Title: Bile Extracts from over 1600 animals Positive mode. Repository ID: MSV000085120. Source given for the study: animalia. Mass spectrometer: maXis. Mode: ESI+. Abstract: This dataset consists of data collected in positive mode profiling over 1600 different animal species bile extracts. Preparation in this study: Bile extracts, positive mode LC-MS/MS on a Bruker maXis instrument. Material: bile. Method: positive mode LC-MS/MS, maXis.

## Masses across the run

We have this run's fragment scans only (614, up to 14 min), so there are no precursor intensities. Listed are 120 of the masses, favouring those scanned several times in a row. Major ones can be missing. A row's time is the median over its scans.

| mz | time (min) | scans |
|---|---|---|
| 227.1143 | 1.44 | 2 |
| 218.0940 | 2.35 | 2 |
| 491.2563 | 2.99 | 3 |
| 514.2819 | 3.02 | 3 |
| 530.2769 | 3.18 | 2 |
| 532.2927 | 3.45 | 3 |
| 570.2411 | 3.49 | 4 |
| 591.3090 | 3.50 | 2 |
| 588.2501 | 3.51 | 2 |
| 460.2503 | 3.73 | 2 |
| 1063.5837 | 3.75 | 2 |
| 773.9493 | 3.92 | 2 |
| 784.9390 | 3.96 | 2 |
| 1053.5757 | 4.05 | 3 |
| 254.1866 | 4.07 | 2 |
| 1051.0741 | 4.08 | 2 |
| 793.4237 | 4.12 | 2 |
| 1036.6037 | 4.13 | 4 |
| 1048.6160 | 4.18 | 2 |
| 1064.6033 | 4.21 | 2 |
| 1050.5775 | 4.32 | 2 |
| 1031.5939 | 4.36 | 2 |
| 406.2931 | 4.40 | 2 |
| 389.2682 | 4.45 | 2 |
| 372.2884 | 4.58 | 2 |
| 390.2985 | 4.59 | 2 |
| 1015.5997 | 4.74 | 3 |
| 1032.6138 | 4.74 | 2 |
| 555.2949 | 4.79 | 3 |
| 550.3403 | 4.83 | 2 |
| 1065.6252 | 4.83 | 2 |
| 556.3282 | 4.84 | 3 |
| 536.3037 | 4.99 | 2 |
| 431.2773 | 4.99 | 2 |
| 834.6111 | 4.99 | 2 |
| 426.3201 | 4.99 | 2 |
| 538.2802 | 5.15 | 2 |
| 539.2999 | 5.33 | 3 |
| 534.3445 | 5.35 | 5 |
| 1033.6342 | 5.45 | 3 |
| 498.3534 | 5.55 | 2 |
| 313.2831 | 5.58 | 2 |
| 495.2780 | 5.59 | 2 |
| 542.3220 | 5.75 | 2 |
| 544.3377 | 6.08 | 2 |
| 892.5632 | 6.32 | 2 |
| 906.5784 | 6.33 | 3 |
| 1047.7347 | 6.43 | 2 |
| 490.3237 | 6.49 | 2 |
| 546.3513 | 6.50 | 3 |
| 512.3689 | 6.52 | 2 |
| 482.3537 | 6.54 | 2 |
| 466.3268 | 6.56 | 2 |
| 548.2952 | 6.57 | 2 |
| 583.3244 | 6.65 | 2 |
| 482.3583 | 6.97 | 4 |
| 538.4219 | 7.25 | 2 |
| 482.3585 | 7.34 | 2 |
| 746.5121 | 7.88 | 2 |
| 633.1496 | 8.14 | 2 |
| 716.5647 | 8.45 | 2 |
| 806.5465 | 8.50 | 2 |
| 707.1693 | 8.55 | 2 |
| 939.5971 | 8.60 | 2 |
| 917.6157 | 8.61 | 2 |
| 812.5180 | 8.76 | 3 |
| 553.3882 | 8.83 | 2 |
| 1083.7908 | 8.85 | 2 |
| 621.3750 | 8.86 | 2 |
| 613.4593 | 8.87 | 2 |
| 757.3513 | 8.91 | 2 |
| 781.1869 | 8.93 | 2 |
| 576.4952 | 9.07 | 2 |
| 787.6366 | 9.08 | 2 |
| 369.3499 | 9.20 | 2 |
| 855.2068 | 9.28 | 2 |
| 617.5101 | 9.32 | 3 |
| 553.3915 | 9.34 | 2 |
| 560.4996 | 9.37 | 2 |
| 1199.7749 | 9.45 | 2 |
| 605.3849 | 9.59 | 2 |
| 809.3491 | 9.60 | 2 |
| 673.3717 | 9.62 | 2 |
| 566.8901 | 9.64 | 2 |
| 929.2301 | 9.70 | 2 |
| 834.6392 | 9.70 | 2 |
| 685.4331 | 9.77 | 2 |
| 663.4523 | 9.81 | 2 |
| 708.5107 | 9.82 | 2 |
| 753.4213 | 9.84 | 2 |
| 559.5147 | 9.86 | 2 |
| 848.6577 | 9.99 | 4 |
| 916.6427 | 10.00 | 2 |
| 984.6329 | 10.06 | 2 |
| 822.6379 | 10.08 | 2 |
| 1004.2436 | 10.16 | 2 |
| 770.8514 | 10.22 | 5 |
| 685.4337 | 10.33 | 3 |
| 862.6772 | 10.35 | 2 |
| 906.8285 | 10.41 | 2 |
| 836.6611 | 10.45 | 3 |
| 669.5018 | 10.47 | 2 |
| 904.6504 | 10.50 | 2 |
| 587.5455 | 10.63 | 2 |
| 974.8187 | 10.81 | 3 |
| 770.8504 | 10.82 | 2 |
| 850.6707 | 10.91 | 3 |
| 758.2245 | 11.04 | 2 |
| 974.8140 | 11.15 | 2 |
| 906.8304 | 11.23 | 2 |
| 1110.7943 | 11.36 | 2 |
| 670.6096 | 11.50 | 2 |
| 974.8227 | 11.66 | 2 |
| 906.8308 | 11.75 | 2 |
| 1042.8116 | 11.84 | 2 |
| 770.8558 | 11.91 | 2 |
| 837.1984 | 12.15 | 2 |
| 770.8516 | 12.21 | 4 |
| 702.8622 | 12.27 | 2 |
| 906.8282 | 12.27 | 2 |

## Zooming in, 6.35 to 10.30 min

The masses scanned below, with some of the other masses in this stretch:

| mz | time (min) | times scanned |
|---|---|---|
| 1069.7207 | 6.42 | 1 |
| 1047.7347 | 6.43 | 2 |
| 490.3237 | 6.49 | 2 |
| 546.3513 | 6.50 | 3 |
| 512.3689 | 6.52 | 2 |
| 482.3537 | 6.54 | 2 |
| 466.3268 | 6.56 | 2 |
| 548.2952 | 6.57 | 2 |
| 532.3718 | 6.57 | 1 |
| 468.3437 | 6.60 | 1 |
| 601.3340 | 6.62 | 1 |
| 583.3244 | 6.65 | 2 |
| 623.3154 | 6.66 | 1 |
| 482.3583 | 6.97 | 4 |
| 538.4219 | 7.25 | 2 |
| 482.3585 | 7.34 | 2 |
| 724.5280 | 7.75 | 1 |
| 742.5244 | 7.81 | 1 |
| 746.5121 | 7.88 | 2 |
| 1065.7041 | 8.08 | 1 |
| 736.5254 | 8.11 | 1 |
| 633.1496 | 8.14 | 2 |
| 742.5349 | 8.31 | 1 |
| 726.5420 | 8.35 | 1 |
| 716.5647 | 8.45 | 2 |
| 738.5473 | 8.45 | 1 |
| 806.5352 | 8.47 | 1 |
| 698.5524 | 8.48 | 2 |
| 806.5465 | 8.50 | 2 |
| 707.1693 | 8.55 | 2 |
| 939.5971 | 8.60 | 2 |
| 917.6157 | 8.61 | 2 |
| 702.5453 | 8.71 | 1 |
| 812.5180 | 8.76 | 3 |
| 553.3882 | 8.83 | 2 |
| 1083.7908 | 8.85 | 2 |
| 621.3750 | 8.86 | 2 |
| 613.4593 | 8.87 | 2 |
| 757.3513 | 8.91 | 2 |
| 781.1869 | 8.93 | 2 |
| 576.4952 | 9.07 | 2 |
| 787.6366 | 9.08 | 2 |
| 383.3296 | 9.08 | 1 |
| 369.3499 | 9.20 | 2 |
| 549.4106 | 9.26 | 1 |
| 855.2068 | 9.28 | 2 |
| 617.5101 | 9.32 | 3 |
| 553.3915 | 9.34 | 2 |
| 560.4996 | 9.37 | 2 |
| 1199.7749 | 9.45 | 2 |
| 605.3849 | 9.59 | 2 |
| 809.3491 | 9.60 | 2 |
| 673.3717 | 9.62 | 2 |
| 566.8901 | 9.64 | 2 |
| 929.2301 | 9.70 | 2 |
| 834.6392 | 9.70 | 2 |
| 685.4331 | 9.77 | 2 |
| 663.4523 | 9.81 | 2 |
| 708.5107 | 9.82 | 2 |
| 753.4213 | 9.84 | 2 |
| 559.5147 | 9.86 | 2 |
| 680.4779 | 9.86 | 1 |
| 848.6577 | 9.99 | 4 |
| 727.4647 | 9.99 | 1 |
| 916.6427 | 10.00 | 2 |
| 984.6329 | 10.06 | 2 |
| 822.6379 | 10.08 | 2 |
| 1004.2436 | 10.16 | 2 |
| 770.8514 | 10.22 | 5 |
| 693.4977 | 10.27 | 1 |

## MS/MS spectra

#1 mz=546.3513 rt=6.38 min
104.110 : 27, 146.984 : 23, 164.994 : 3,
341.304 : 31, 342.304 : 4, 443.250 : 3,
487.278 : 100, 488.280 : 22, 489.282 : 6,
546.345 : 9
Lipid LPC 18:0 (C26H54NO7P, [M+Na]+), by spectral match. Class: lysophosphatidylcholine.
Peak assignments: 487.278 C23H45NaO7P+ (C3H9N lost); 443.250 C21H41NaO6P+; 341.304 C21H41O3+; 146.984 C4H4O4P+

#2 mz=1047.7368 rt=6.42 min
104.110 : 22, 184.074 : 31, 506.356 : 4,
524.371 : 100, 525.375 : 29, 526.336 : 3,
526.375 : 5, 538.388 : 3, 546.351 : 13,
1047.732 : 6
Comes out with scan 1, and together they fit one molecule, C26H54NO7P, as [M+Na]+ there and [2M+H]+ here. So this ion is probably C52H109N2O14P2+.

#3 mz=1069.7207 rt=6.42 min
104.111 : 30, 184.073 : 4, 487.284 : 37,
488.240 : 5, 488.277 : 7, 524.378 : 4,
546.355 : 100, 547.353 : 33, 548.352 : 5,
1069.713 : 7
Appears at about the same time as scan 1, and the two masses fit one molecule, C26H54NO7P, as [M+Na]+ there and [2M+Na]+ here. So this ion is probably C52H108N2NaO14P2+.

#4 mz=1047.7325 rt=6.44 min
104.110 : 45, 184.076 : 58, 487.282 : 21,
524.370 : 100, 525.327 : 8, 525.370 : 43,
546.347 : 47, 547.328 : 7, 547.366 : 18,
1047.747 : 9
Elutes with scan 1, and the two masses fit one molecule, C26H54NO7P, as [M+Na]+ there and [2M+H]+ here. The ion is then C52H109N2O14P2+.

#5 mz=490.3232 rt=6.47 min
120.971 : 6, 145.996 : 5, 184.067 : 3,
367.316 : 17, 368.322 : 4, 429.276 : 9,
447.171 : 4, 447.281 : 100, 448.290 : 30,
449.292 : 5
Probably LPE O-18:0, C23H50NO6P, as [M+Na]+. (p = 0.80).
Peak assignments: 447.281 C21H45NaO6P+ (C2H5N lost); 429.276 C21H43NaO5P+ (C2H7NO lost); 367.316 C21H44NaO3+

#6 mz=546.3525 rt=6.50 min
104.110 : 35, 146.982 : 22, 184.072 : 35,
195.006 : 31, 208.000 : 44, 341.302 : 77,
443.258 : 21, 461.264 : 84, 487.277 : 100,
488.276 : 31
Probably LPC 18:0, C26H54NO7P, as [M+Na]+. (p = 0.74).
Peak assignments: 488.276 C22H44NNaO7P+ (C4H10 lost); 487.277 C23H45NaO7P+ (C3H9N lost); 461.264 C21H43NaO7P+ (C5H11N lost); 146.982 C2H5NaO4P+

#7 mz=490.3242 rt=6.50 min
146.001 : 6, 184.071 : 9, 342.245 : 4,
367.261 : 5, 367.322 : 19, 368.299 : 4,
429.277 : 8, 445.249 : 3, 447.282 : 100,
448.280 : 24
A weak lead: LPE O-18:0, C23H50NO6P, [M+Na]+. (p = 0.53).
Peak assignments: 448.280 C20H44NNaO6P+ (C3H6 lost); 447.282 C21H45NaO6P+ (C2H5N lost); 429.277 C21H43NaO5P+ (C2H7NO lost); 367.322 C21H44NaO3+; 367.261 C18H40O5P+; 146.001 C4H5NO3P+

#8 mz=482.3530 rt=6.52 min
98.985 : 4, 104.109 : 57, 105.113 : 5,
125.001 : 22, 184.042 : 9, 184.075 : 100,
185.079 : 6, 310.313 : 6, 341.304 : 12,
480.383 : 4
Probably LPC O-16:0, C24H52NO6P, as [M+H]+. (p = 0.86).
Peak assignments: 341.304 C21H41O3+; 310.313 C20H40NO+; 125.001 C2H6O4P+; 98.985 H4O4P+

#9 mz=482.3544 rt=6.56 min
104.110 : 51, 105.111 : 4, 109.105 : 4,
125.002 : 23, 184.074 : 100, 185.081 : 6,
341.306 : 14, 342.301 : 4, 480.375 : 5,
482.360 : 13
[M+H]+ of C24H52NO6P; a weak lead is CCCCCCCCOCC(COCCCCCCCC)OP(=O)([O-])OCC[N+](C)(C)C or something close to it. (p = 0.51). Likely class: Glycerophospholipids.
Peak assignments: 482.360 C24H53NO6P+ precursor; 341.306 C21H41O3+; 184.074 C5H15NO4P+

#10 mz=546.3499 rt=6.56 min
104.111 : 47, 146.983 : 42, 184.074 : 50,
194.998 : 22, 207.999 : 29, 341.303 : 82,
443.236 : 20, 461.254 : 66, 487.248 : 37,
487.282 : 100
A weak lead: LPC 18:0, C26H54NO7P, [M+Na]+. (p = 0.56).
Peak assignments: 487.282 C23H45NaO7P+ (C3H9N lost); 341.303 C21H41O3+

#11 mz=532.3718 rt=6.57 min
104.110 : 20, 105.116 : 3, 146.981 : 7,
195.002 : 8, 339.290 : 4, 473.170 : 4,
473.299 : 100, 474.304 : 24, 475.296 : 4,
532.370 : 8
Probably LPC O-18:0, C26H56NO6P, as [M+Na]+. (p = 0.78).
Peak assignments: 532.370 C26H56NNaO6P+ precursor; 473.299 C23H47NaO6P+ (C3H9N lost); 146.981 C2H5NaO4P+

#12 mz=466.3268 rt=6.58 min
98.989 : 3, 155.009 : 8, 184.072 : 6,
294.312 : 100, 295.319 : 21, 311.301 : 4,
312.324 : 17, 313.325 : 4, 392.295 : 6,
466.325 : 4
Ion formula C23H49NO6P+; adduct and structure open. A better scan would help confirm this.

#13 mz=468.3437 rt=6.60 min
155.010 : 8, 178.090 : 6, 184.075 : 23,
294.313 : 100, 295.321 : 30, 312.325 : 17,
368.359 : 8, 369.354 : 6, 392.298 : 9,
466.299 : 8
Ion formula C23H51NO6P+; adduct and structure open.

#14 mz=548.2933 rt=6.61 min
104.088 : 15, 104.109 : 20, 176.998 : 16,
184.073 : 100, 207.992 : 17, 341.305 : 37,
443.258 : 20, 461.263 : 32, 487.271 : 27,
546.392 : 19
Ion formula C24H48NNaO9P+; adduct and structure open. (p = 0.98). Likely class: Glycerophospholipids. A better scan would help confirm this.
Peak assignments: 341.305 C21H41O3+; 104.109 C5H14NO+

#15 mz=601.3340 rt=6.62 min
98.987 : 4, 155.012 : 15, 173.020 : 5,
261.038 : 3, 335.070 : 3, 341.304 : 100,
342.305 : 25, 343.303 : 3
Probably LPI 18:0, C27H53O12P, as [M+H]+. (p = 0.78).
Peak assignments: 341.304 C21H41O3+; 173.020 C3H10O6P+

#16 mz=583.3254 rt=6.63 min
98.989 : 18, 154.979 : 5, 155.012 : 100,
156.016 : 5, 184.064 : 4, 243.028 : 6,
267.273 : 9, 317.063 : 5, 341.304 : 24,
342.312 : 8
Probably LPI 18:0, C27H53O12P, as [M+H-H2O]+. (p = 0.74).
Peak assignments: 341.304 C21H41O3+

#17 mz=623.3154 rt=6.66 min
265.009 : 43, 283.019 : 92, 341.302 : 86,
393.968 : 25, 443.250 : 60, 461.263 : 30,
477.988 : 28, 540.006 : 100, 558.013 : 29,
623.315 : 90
Elutes with scan 15, and the two masses fit one molecule, C27H53O12P, as [M+H]+ there and [M+Na]+ here. The ion is then C27H53NaO12P+.

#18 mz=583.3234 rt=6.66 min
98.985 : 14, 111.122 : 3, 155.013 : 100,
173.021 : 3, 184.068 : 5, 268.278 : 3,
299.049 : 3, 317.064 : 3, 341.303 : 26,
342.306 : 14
Probably LPI 18:0, C27H53O12P, as [M+H-H2O]+. A better scan would help confirm this. (p = 0.76).
Peak assignments: 341.303 C21H41O3+; 98.985 H4O4P+

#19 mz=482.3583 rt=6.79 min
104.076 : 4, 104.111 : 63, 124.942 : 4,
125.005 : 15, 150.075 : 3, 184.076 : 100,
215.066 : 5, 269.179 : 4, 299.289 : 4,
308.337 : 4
Ion formula C24H53NO6P+; adduct and structure open.

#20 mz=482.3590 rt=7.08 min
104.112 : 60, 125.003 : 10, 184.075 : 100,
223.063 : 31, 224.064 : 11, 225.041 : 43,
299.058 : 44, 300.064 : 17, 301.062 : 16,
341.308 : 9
Ion formula C24H53NO6P+; adduct and structure open. A better scan would help confirm this.

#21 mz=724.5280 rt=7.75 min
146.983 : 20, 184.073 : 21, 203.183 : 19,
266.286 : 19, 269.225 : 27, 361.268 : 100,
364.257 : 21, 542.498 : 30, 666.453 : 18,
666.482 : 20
Best ion formula, uncertain: C41H75NO7P+. (p = 0.89). Likely class: Glycerophospholipids.
Peak assignments: 666.482 C38H69NO6P+ (C3H6O lost); 666.453 C37H65NO7P+ (C4H10 lost); 542.498 C36H64NO2+; 269.225 C20H29+; 266.286 C18H36N+; 184.073 C5H15NO4P+; 146.983 C4H4O4P+

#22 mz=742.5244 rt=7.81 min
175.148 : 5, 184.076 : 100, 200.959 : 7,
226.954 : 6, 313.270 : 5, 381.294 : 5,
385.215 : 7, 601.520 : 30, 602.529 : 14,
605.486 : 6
Formula candidates: C41H78NO6P2+, score 0.11.

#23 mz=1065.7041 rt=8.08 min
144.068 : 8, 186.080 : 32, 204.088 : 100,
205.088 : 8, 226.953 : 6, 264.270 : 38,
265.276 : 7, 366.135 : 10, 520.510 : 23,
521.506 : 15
[M+H]+ of C54H100N2O18; a weak lead is CCCCCCCCCCCCCC=CC(O)C(COC1OC(CO)C(OC2OC(CO)C(O)C(OC3OC(CO)C(O)C(O)C3NC(C)=O)C2O)C(O)C1O)NC(=O)CCCCCCCCCCCCCCC or something close to it. (p = 0.52). Likely class: Sphingolipids. A better scan would help confirm this.
Peak assignments: 366.135 C21H20NO5+; 264.270 C18H34N+; 204.088 C8H14NO5+; 144.068 C6H10NO3+
Structure candidates for C54H100N2O18 [M+H]+, most likely first: CCCCCCCCCCCCCC=CC(O)C(COC1OC(CO)C(OC2OC(CO)C(O)C(OC3OC(CO)C(O)C(O)C3NC(C)=O)C2O)C(O)C1O)NC(=O)CCCCCCCCCCCCCCC, p=0.16; GA2 d18:1/16:0, CCCCCCCCCCCCCC=CC(O)C(COC1OC(CO)C(OC2OC(CO)C(OC3OC(CO)C(O)C(O)C3NC(C)=O)C(O)C2O)C(O)C1O)NC(=O)CCCCCCCCCCCCCCC, p=0.15; something else, p=0.69

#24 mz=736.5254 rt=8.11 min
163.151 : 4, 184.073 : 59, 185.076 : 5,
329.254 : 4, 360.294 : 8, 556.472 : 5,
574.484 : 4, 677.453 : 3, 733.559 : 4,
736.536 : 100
Probably PC O-34:6, C42H74NO7P, as [M+H]+. (p = 0.73).
Peak assignments: 736.536 C42H75NO7P+ precursor; 677.453 C39H66O7P+ (C3H9N lost); 574.484 C36H64NO4+; 184.073 C5H15NO4P+

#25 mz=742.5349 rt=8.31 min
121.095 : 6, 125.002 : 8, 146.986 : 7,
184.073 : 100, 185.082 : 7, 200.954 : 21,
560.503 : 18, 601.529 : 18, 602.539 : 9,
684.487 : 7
Best ion formula, uncertain: C41H77NO8P+. (p = 0.89). Likely class: Glycerophospholipids.
Peak assignments: 185.082 C9H13O4+; 184.073 C5H15NO4P+; 146.986 C4H4O4P+; 125.002 C2H6O4P+

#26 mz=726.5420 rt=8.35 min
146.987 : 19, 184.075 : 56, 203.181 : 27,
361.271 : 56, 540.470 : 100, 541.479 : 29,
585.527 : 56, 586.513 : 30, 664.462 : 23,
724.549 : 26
Best ion formula, uncertain: C41H77NO7P+. (p = 0.59).
Peak assignments: 585.527 C39H69O3+; 203.181 C15H23+

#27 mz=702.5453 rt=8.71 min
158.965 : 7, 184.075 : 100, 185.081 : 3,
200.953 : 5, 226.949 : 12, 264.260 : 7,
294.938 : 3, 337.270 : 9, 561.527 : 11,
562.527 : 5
Best ion formula, uncertain: C39H77NO7P+. A better scan would help confirm this. (p = 0.84).
Peak assignments: 561.527 C37H69O3+

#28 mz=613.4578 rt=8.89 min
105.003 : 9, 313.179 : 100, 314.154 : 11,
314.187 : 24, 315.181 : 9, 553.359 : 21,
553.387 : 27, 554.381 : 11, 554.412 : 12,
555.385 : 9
Best ion formula, uncertain: C37H66KO4+. This ion alone may not settle the call. (p = 0.71).
Peak assignments: 555.385 C33H56KO4+ (C4H10 lost)

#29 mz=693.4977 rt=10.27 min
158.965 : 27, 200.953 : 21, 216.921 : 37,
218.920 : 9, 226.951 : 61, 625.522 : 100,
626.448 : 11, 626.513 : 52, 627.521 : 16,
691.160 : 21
Likely inorganic or metal-containing ion. A better scan would help confirm this. (p = 0.77)

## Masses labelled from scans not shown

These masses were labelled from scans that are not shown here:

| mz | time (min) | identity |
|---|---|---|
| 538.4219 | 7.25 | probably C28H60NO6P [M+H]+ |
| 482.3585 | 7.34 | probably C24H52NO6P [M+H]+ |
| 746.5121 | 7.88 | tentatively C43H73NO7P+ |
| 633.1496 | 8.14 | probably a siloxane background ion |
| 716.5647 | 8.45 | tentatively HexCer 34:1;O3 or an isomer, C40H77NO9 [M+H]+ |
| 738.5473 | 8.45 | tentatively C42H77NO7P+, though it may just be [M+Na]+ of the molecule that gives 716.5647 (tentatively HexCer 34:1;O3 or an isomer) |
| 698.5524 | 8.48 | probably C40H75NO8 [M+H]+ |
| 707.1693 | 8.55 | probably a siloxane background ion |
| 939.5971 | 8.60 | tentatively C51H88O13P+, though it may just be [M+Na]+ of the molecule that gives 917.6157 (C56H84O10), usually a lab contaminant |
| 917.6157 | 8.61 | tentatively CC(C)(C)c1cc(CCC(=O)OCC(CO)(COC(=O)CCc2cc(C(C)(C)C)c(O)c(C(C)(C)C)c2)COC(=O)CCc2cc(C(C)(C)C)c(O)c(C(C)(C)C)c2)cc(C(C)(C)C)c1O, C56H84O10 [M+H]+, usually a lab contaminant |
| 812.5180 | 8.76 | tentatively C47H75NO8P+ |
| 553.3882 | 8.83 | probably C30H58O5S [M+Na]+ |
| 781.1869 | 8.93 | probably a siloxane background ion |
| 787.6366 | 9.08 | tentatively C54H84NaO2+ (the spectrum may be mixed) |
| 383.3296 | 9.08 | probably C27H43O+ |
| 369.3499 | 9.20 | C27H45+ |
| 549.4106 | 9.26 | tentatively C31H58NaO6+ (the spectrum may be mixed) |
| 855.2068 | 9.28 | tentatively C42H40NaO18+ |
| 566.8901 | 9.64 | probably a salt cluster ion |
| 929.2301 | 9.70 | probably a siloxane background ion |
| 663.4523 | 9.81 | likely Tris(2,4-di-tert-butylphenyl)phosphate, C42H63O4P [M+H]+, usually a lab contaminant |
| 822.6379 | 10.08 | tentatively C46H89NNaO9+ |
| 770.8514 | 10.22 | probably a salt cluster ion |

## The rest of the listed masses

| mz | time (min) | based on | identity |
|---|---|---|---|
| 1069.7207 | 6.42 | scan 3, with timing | probably [2M+Na]+ of the molecule that gives 546.3513 (putatively LPC 18:0) |
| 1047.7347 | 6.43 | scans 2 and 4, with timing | probably [2M+H]+ of the molecule that gives 546.3513 (putatively LPC 18:0) |
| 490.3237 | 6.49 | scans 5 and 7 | likely LPE O-18:0, C23H50NO6P [M+Na]+ |
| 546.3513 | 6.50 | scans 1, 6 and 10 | putatively LPC 18:0, C26H54NO7P [M+Na]+ |
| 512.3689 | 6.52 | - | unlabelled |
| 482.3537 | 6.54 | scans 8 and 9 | likely LPC O-16:0, C24H52NO6P [M+H]+ |
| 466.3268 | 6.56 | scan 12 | probably C23H49NO6P+ |
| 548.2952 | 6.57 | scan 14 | probably C24H48NNaO9P+ |
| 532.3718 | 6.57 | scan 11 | likely LPC O-18:0, C26H56NO6P [M+Na]+ |
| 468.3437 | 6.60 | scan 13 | probably C23H51NO6P+ |
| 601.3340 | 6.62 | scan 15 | likely LPI 18:0, C27H53O12P [M+H]+ |
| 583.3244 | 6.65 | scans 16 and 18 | likely LPI 18:0, C27H53O12P [M+H-H2O]+ |
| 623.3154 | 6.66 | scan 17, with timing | probably [M+Na]+ of the molecule that gives 601.3340 (likely LPI 18:0) |
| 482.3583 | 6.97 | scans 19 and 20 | probably C24H53NO6P+ |
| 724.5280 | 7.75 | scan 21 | tentatively C41H75NO7P+ |
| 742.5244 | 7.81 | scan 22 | unlabelled |
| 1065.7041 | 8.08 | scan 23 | tentatively CCCCCCCCCCCCCC=CC(O)C(COC1OC(CO)C(OC2OC(CO)C(O)C(OC3OC(CO)C(O)C(O)C3NC(C)=O)C2O)C(O)C1O)NC(=O)CCCCCCCCCCCCCCC or an isomer, C54H100N2O18 [M+H]+ |
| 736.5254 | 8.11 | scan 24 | likely PC O-34:6, C42H74NO7P [M+H]+ |
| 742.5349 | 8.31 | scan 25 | tentatively C41H77NO8P+ |
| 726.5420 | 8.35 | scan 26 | tentatively C41H77NO7P+ |
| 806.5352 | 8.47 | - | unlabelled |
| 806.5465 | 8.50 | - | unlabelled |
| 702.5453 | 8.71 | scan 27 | tentatively C39H77NO7P+ |
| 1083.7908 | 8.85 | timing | probably [2M+Na]+ of the molecule that gives 553.3882 (C30H58O5S) |
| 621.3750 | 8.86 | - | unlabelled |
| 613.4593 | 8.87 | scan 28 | tentatively C37H66KO4+ |
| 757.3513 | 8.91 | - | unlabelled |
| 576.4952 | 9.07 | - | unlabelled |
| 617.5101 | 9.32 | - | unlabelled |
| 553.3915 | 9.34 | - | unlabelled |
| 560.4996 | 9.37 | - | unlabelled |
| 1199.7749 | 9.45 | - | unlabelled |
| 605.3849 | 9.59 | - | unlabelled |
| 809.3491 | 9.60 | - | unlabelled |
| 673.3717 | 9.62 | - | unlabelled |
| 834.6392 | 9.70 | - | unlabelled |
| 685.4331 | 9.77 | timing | probably [M+Na]+ of the molecule that gives 663.4523 (likely Tris(2,4-di-tert-butylphenyl)phosphate), usually a lab contaminant |
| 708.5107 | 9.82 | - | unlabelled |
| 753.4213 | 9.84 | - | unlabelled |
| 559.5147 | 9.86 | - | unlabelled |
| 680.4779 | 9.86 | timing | probably [M+NH4]+ of the molecule that gives 663.4523 (likely Tris(2,4-di-tert-butylphenyl)phosphate), usually a lab contaminant |
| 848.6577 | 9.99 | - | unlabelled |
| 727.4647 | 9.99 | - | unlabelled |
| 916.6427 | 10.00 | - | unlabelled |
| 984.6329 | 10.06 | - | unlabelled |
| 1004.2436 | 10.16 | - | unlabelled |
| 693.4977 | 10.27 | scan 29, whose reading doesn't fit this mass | unlabelled |

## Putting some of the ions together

- At 6.50 min, 3 masses probably come from one molecule, putatively LPC 18:0 (C26H54NO7P): 546.3513 [M+Na]+, 1047.7347 [2M+H]+ and 1069.7207 [2M+Na]+.
- At 6.62 min, 2 masses probably come from one molecule, likely LPI 18:0 (C27H53O12P): 601.3340 [M+H]+ and 623.3154 [M+Na]+.
- At 8.83 min, 2 masses probably come from one molecule, C30H58O5S: 553.3882 [M+Na]+ and 1083.7908 [2M+Na]+.
- At 9.81 min, 3 masses probably come from one molecule, likely Tris(2,4-di-tert-butylphenyl)phosphate (C42H63O4P), usually a lab contaminant: 663.4523 [M+H]+, 685.4331 [M+Na]+ and 680.4779 [M+NH4]+.